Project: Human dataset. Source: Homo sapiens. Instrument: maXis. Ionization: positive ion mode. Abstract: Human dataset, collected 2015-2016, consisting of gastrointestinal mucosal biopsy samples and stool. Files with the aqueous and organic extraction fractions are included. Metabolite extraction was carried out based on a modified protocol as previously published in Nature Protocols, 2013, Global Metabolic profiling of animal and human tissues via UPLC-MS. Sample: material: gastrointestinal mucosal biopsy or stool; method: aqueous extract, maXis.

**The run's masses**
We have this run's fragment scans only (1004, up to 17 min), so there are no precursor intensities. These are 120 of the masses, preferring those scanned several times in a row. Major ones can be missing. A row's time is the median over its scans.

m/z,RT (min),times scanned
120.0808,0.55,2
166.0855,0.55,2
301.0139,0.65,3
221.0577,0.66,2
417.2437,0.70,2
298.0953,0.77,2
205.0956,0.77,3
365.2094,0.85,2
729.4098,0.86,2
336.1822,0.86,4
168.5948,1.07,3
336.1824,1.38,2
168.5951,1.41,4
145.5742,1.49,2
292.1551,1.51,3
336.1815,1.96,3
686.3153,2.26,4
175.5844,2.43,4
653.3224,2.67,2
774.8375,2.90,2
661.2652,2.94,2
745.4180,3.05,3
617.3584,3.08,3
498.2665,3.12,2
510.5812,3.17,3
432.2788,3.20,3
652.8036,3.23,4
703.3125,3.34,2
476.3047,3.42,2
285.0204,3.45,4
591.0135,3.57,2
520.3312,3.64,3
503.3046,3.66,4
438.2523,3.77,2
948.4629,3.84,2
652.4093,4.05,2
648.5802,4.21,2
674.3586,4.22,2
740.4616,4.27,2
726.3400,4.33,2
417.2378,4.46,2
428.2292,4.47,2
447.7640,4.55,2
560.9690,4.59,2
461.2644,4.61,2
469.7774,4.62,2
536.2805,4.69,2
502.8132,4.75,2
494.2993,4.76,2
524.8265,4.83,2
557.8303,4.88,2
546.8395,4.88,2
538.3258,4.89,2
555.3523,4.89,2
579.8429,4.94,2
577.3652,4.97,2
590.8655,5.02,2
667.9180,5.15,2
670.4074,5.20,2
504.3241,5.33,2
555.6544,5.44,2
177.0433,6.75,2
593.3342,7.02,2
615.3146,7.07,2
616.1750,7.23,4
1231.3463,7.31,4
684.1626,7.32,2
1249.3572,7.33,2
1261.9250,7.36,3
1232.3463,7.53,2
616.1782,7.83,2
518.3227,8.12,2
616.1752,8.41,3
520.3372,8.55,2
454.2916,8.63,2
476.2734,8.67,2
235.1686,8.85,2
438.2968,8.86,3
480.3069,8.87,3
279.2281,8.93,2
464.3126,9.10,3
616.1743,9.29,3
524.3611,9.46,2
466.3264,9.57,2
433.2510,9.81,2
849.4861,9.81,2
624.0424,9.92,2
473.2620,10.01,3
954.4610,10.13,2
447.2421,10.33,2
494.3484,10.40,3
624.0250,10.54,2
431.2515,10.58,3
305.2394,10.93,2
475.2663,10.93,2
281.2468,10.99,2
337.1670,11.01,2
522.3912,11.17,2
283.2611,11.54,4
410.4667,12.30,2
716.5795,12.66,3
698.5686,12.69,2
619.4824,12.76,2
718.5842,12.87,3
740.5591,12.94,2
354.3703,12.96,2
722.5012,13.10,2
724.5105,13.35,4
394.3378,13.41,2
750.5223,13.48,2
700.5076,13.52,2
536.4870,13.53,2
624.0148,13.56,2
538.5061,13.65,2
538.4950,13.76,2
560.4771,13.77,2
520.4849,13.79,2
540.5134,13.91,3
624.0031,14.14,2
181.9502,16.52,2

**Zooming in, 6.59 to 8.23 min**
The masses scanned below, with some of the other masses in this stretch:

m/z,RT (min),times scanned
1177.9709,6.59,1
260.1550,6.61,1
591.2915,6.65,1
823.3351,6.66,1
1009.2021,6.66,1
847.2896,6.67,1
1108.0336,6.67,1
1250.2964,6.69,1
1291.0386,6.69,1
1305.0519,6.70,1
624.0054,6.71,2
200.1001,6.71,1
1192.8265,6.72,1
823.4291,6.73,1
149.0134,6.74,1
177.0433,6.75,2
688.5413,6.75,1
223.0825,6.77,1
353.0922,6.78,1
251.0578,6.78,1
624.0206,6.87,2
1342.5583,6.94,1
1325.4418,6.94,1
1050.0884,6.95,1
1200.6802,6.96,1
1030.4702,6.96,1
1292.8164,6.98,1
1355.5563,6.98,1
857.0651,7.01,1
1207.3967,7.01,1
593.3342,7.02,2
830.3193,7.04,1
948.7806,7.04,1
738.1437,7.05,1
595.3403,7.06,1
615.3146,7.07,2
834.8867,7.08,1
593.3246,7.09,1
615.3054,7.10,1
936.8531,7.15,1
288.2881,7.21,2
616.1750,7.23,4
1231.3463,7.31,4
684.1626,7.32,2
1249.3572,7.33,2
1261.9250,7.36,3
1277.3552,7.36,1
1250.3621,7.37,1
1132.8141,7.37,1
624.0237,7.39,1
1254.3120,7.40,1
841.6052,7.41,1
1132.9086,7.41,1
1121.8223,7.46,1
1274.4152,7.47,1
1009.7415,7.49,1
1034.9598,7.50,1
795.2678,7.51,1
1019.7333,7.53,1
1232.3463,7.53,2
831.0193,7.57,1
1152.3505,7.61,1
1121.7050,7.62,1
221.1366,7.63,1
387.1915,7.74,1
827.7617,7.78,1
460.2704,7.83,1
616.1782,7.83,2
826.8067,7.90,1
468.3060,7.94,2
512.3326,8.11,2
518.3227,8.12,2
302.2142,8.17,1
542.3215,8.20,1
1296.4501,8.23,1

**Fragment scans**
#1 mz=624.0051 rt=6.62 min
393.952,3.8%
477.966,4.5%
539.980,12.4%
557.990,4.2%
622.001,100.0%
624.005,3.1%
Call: Reads as inorganic or metal-containing ion.

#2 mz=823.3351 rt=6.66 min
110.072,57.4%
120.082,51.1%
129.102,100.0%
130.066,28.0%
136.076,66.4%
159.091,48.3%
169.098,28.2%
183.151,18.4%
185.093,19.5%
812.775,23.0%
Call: Fragments with one fitting formula: 136.076 C8H10NO+, 130.066 C9H8N+. Often a marker: 136.076 (tyrosine immonium), 130.066 (indole methylene); isomers are possible.

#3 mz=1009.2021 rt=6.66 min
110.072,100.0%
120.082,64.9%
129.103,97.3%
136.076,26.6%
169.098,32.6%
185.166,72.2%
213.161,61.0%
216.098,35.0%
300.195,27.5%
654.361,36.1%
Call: Fragments with one fitting formula: 136.076 C8H10NO+, 129.103 C6H13N2O+, 120.082 C8H10N+. Often a marker: 136.076 (tyrosine immonium), 120.082 (phenylalanine immonium); isomers are possible.

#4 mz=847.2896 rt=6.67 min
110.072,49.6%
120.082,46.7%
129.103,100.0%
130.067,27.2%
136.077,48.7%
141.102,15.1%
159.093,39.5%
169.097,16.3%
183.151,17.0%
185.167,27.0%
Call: Fragments with one fitting formula: 136.077 C8H10NO+, 129.103 C6H13N2O+, 120.082 C8H10N+. Often a marker: 136.077 (tyrosine immonium), 120.082 (phenylalanine immonium); isomers are possible.

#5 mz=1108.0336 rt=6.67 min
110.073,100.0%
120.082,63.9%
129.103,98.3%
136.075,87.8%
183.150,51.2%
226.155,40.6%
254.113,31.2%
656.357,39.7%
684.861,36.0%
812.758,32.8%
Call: Fragments with one fitting formula: 129.103 C6H13N2O+.

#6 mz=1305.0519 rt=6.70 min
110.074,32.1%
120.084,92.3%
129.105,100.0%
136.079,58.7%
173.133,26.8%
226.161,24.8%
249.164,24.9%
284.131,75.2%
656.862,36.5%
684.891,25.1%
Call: Fragments with one fitting formula: 173.133 C13H17+.

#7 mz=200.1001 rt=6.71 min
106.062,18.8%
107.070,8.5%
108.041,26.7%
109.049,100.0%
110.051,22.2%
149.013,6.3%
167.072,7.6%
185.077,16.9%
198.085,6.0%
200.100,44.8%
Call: Tentative composition C8H14N3O3+.
Assigned peaks: 107.070: C4H11O3+ (C4H3N3 lost)

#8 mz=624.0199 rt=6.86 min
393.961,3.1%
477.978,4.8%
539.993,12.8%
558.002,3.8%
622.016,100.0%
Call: Reads as inorganic or metal-containing ion.

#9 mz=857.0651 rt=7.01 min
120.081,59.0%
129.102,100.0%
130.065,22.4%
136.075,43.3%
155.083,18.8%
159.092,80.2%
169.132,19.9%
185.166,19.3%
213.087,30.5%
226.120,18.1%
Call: Fragments with one fitting formula: 130.065 C9H8N+, 120.081 C8H10N+. Often a marker: 130.065 (indole methylene), 120.081 (phenylalanine immonium); isomers are possible.

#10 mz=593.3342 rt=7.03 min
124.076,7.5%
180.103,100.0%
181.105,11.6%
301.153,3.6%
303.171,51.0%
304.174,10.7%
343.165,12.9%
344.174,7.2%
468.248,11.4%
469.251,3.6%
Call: Tentatively Urobilinogen, CCC1=C(C)C(Cc2[nH]c(Cc3[nH]c(CC4NC(=O)C(C)=C4CC)c(C)c3CCC(=O)O)c(CCC(=O)O)c2C)NC1=O (C33H44N4O6, [M+H]+).
Assigned peaks: 344.174: C22H22N3O+; 343.165: C19H23N2O4+; 303.171: C17H23N2O3+; 180.103: C10H14NO2+; 124.076: C7H10NO+
Possible structures for C33H44N4O6 [M+H]+ (probability): Urobilinogen, CCC1=C(C)C(Cc2[nH]c(Cc3[nH]c(CC4NC(=O)C(C)=C4CC)c(C)c3CCC(=O)O)c(CCC(=O)O)c2C)NC1=O, p=0.69; CCC1=C(C)C(Cc2[nH]c(Cc3[nH]c(CC4NC(=O)C(CC)=C4C)c(C)c3CCC(=O)O)c(CCC(=O)O)c2C)NC1=O, p=0.06; none of these, p=0.25

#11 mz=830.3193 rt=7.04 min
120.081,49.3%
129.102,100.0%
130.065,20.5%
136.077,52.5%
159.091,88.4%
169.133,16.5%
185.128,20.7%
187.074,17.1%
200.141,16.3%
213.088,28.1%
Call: Fragments with one fitting formula: 130.065 C9H8N+, 120.081 C8H10N+. Often a marker: 130.065 (indole methylene), 120.081 (phenylalanine immonium); isomers are possible.

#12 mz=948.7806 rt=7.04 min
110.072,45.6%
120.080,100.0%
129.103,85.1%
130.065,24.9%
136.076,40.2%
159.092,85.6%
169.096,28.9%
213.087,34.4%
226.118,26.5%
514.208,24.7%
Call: Fragments with one fitting formula: 136.076 C8H10NO+, 130.065 C9H8N+, 129.103 C6H13N2O+. Often a marker: 136.076 (tyrosine immonium), 130.065 (indole methylene); isomers are possible.

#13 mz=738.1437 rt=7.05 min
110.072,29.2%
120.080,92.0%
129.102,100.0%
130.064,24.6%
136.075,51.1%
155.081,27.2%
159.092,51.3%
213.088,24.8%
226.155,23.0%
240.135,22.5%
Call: Fragments with one fitting formula: 120.080 C8H10N+. Often a marker: 120.080 (phenylalanine immonium); isomers are possible.

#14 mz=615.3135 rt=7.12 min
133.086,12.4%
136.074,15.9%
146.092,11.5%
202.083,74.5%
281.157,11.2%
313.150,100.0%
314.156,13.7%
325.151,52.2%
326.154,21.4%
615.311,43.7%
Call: Elutes with scan 10, and together they fit one molecule, C33H44N4O6, as [M+H]+ there and [M+Na]+ here. Tentatively Urobilinogen, CCC1=C(C)C(Cc2[nH]c(Cc3[nH]c(CC4NC(=O)C(C)=C4CC)c(C)c3CCC(=O)O)c(CCC(=O)O)c2C)NC1=O (C33H44N4O6, [M+Na]+). Class: Tetrapyrroles and derivatives.
Assigned peaks: 615.311: C33H44N4NaO6+ precursor; 281.157: C11H22N4NaO3+; 146.092: C5H12N3O2+; 136.074: C8H10NO+
Possible structures for C33H44N4O6 [M+Na]+ (probability): Urobilinogen, CCC1=C(C)C(Cc2[nH]c(Cc3[nH]c(CC4NC(=O)C(C)=C4CC)c(C)c3CCC(=O)O)c(CCC(=O)O)c2C)NC1=O, p=0.51; CCC1=C(C)C(Cc2[nH]c(Cc3[nH]c(CC4NC(=O)C(CC)=C4C)c(C)c3CCC(=O)O)c(CCC(=O)O)c2C)NC1=O, p=0.16; none of these, p=0.33

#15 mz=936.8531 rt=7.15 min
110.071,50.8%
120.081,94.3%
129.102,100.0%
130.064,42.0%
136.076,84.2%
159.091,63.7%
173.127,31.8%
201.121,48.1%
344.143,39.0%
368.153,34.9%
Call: Fragments with one fitting formula: 120.081 C8H10N+. Often a marker: 120.081 (phenylalanine immonium); isomers are possible.

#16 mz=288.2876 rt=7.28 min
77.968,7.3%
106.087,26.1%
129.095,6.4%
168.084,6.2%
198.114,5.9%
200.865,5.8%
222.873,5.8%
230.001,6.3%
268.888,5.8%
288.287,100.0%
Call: The ion is C17H38NO2+. A better scan would help confirm this.

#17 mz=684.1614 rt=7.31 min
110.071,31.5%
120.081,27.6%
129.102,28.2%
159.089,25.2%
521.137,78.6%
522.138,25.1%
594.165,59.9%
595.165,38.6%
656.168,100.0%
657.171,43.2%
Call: Mass differences fit CO to 656.168. Fragments with one fitting formula: 120.081 C8H10N+. Often a marker: 120.081 (phenylalanine immonium); isomers are possible.

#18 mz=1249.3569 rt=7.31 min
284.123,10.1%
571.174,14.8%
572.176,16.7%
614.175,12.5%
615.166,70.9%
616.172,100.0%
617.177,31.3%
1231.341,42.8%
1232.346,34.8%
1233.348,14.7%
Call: Mass differences fit H2O to 1231.341.

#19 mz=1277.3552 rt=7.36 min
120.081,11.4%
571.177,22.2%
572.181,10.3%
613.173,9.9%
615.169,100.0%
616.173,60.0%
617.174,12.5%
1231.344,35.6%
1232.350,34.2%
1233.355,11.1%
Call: Mass differences fit CH2O2 to 1231.344. Fragments with one fitting formula: 120.081 C8H10N+.

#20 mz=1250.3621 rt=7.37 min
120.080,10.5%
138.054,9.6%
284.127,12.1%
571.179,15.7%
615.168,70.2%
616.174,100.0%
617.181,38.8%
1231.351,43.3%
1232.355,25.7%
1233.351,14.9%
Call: Mass differences fit H2O to 1232.355. Fragments with one fitting formula: 120.080 C8H10N+.

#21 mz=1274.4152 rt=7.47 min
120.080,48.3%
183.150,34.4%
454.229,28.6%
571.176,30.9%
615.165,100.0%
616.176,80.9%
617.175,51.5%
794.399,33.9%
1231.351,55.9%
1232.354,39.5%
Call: Fragments with one fitting formula: 120.080 C8H10N+. Often a marker: 120.080 (phenylalanine immonium); isomers are possible.

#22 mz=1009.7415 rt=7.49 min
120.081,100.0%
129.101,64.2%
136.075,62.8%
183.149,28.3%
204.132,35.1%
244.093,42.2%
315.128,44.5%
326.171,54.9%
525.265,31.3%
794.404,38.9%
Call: Fragments with one fitting formula: 120.081 C8H10N+. Often a marker: 120.081 (phenylalanine immonium); isomers are possible.

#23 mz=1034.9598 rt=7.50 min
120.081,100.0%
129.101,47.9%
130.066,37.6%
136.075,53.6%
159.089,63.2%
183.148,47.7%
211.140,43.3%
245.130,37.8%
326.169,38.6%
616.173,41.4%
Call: Fragments with one fitting formula: 130.066 C9H8N+, 120.081 C8H10N+. Often a marker: 130.066 (indole methylene), 120.081 (phenylalanine immonium); isomers are possible.

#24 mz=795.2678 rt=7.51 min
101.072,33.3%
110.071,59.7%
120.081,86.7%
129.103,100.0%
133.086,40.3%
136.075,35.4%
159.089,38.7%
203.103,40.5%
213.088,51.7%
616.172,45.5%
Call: Fragments with one fitting formula: 129.103 C6H13N2O+, 120.081 C8H10N+. Often a marker: 120.081 (phenylalanine immonium); isomers are possible.

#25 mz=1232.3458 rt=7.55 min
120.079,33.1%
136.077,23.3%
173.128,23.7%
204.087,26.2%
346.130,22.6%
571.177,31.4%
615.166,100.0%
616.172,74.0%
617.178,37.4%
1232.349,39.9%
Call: Unknown.

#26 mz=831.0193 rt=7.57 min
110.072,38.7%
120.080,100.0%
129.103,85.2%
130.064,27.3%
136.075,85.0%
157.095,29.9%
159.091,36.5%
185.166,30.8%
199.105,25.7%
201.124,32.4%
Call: Fragments with one fitting formula: 120.080 C8H10N+. Often a marker: 120.080 (phenylalanine immonium); isomers are possible.

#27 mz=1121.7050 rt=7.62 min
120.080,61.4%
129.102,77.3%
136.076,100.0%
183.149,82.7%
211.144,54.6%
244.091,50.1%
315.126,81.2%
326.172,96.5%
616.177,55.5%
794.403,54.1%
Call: Fragments with one fitting formula: 136.076 C8H10NO+. Often a marker: 136.076 (tyrosine immonium); isomers are possible.

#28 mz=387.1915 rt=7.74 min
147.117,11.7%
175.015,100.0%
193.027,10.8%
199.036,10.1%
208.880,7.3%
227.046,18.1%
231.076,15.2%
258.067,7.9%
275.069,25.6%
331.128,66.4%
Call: Tentative composition C21H27N2O5+.
Assigned peaks: 331.128: C17H19N2O5+ (C4H8 lost); 231.076: C12H11N2O3+; 227.046: C12H7N2O3+; 199.036: C7H7N2O5+; 147.117: C11H15+

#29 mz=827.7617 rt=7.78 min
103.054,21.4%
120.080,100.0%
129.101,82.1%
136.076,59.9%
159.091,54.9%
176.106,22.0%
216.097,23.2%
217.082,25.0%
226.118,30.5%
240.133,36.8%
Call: Fragments with one fitting formula: 120.080 C8H10N+, 103.054 C8H7+. Often a marker: 120.080 (phenylalanine immonium); isomers are possible.

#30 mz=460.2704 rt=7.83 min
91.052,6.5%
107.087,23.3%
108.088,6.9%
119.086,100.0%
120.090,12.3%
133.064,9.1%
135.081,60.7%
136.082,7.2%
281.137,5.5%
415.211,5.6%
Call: The ion is C26H38NO6+. A better scan would help confirm this.
Assigned peaks: 415.211: C24H31O6+ (C2H7N lost); 281.137: C15H21O5+; 135.081: C9H11O+; 133.064: C9H9O+; 119.086: C9H11+

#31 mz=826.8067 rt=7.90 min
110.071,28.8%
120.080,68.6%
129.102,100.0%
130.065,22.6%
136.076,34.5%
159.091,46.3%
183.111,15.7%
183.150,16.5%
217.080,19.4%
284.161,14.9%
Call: Fragments with one fitting formula: 136.076 C8H10NO+, 130.065 C9H8N+, 120.080 C8H10N+. Often a marker: 136.076 (tyrosine immonium), 130.065 (indole methylene), 120.080 (phenylalanine immonium); isomers are possible.

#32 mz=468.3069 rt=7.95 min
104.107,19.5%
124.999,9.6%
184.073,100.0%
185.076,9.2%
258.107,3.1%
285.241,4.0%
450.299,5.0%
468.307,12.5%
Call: LPC 14:0, C22H46NO7P, [M+H]+; lysophosphatidylcholine by its class-specific fragments.
Assigned peaks: 468.307: C22H47NO7P+ precursor; 450.299: C22H45NO6P+ (H2O lost); 285.241: C17H33O3+; 184.073: C5H15NO4P+; 124.999: C2H6O4P+; 104.107: C5H14NO+

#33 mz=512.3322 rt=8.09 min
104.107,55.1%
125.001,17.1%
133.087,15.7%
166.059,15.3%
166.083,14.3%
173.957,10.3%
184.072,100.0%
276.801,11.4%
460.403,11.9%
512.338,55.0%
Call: Tentative composition C24H51NO8P+.
Assigned peaks: 512.338: C24H51NO8P+ precursor; 184.072: C5H15NO4P+; 104.107: C5H14NO+

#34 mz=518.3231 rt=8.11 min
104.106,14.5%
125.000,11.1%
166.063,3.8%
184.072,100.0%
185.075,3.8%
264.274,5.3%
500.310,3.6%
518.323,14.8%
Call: LPC 18:3, C26H48NO7P, [M+H]+; lysophosphatidylcholine by its class-specific fragments.
Assigned peaks: 518.323: C26H49NO7P+ precursor; 184.072: C5H15NO4P+; 125.000: C2H6O4P+; 104.106: C5H14NO+

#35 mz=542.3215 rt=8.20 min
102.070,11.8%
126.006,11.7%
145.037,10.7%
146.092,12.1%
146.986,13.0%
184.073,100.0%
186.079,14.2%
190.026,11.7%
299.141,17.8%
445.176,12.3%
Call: Tentative composition C28H49NO7P+.
Assigned peaks: 299.141: C15H24O4P+; 190.026: C6H9NO4P+; 184.073: C5H15NO4P+

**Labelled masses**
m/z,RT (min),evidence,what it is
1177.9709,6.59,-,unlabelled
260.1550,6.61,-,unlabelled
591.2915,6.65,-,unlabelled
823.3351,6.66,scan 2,unlabelled
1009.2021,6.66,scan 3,unlabelled
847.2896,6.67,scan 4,unlabelled
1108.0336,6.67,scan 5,unlabelled
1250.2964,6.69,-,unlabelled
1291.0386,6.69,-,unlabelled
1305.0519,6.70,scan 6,unlabelled
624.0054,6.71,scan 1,probably an inorganic or metal-containing ion
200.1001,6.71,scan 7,tentatively C8H14N3O3+
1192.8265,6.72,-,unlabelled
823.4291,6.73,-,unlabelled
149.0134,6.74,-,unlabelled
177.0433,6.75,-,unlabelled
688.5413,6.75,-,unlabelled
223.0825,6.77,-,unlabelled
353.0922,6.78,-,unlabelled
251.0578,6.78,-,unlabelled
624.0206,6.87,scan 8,probably an inorganic or metal-containing ion
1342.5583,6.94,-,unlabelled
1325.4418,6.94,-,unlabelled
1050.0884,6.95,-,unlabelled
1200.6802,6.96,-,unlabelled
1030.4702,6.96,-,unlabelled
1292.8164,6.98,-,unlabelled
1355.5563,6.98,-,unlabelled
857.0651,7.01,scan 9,unlabelled
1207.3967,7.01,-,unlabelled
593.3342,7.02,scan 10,"tentatively Urobilinogen, C33H44N4O6 [M+H]+"
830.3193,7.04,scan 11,unlabelled
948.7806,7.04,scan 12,unlabelled
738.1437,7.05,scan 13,unlabelled
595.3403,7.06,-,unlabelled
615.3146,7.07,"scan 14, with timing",probably [M+Na]+ of the molecule that gives 593.3342 (tentatively Urobilinogen)
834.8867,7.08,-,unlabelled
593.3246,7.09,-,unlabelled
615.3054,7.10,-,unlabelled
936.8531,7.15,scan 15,unlabelled
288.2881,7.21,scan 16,probably C17H38NO2+
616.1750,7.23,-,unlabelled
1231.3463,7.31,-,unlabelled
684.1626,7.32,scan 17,unlabelled
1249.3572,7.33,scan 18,unlabelled
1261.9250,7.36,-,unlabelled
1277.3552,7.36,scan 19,unlabelled
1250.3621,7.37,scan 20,unlabelled
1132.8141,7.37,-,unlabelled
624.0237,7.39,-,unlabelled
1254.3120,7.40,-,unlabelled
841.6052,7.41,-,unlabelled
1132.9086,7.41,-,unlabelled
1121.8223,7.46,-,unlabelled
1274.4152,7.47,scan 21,unlabelled
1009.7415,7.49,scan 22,unlabelled
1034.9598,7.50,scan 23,unlabelled
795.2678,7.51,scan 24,unlabelled
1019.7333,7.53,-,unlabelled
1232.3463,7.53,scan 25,unlabelled
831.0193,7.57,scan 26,unlabelled
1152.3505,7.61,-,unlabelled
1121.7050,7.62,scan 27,unlabelled
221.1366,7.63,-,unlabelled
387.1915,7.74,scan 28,tentatively C21H27N2O5+
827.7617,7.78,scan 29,unlabelled
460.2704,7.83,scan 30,probably C26H38NO6+
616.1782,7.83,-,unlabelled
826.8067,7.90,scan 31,unlabelled
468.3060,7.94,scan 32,"LPC 14:0, C22H46NO7P [M+H]+"
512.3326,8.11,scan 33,tentatively C24H51NO8P+
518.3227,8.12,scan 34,"LPC 18:3, C26H48NO7P [M+H]+"
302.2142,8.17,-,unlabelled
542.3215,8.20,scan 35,tentatively C28H49NO7P+
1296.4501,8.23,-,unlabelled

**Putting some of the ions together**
- At 7.02 min, 2 masses probably come from one molecule, tentatively Urobilinogen (C33H44N4O6): 593.3342 [M+H]+ and 615.3146 [M+Na]+.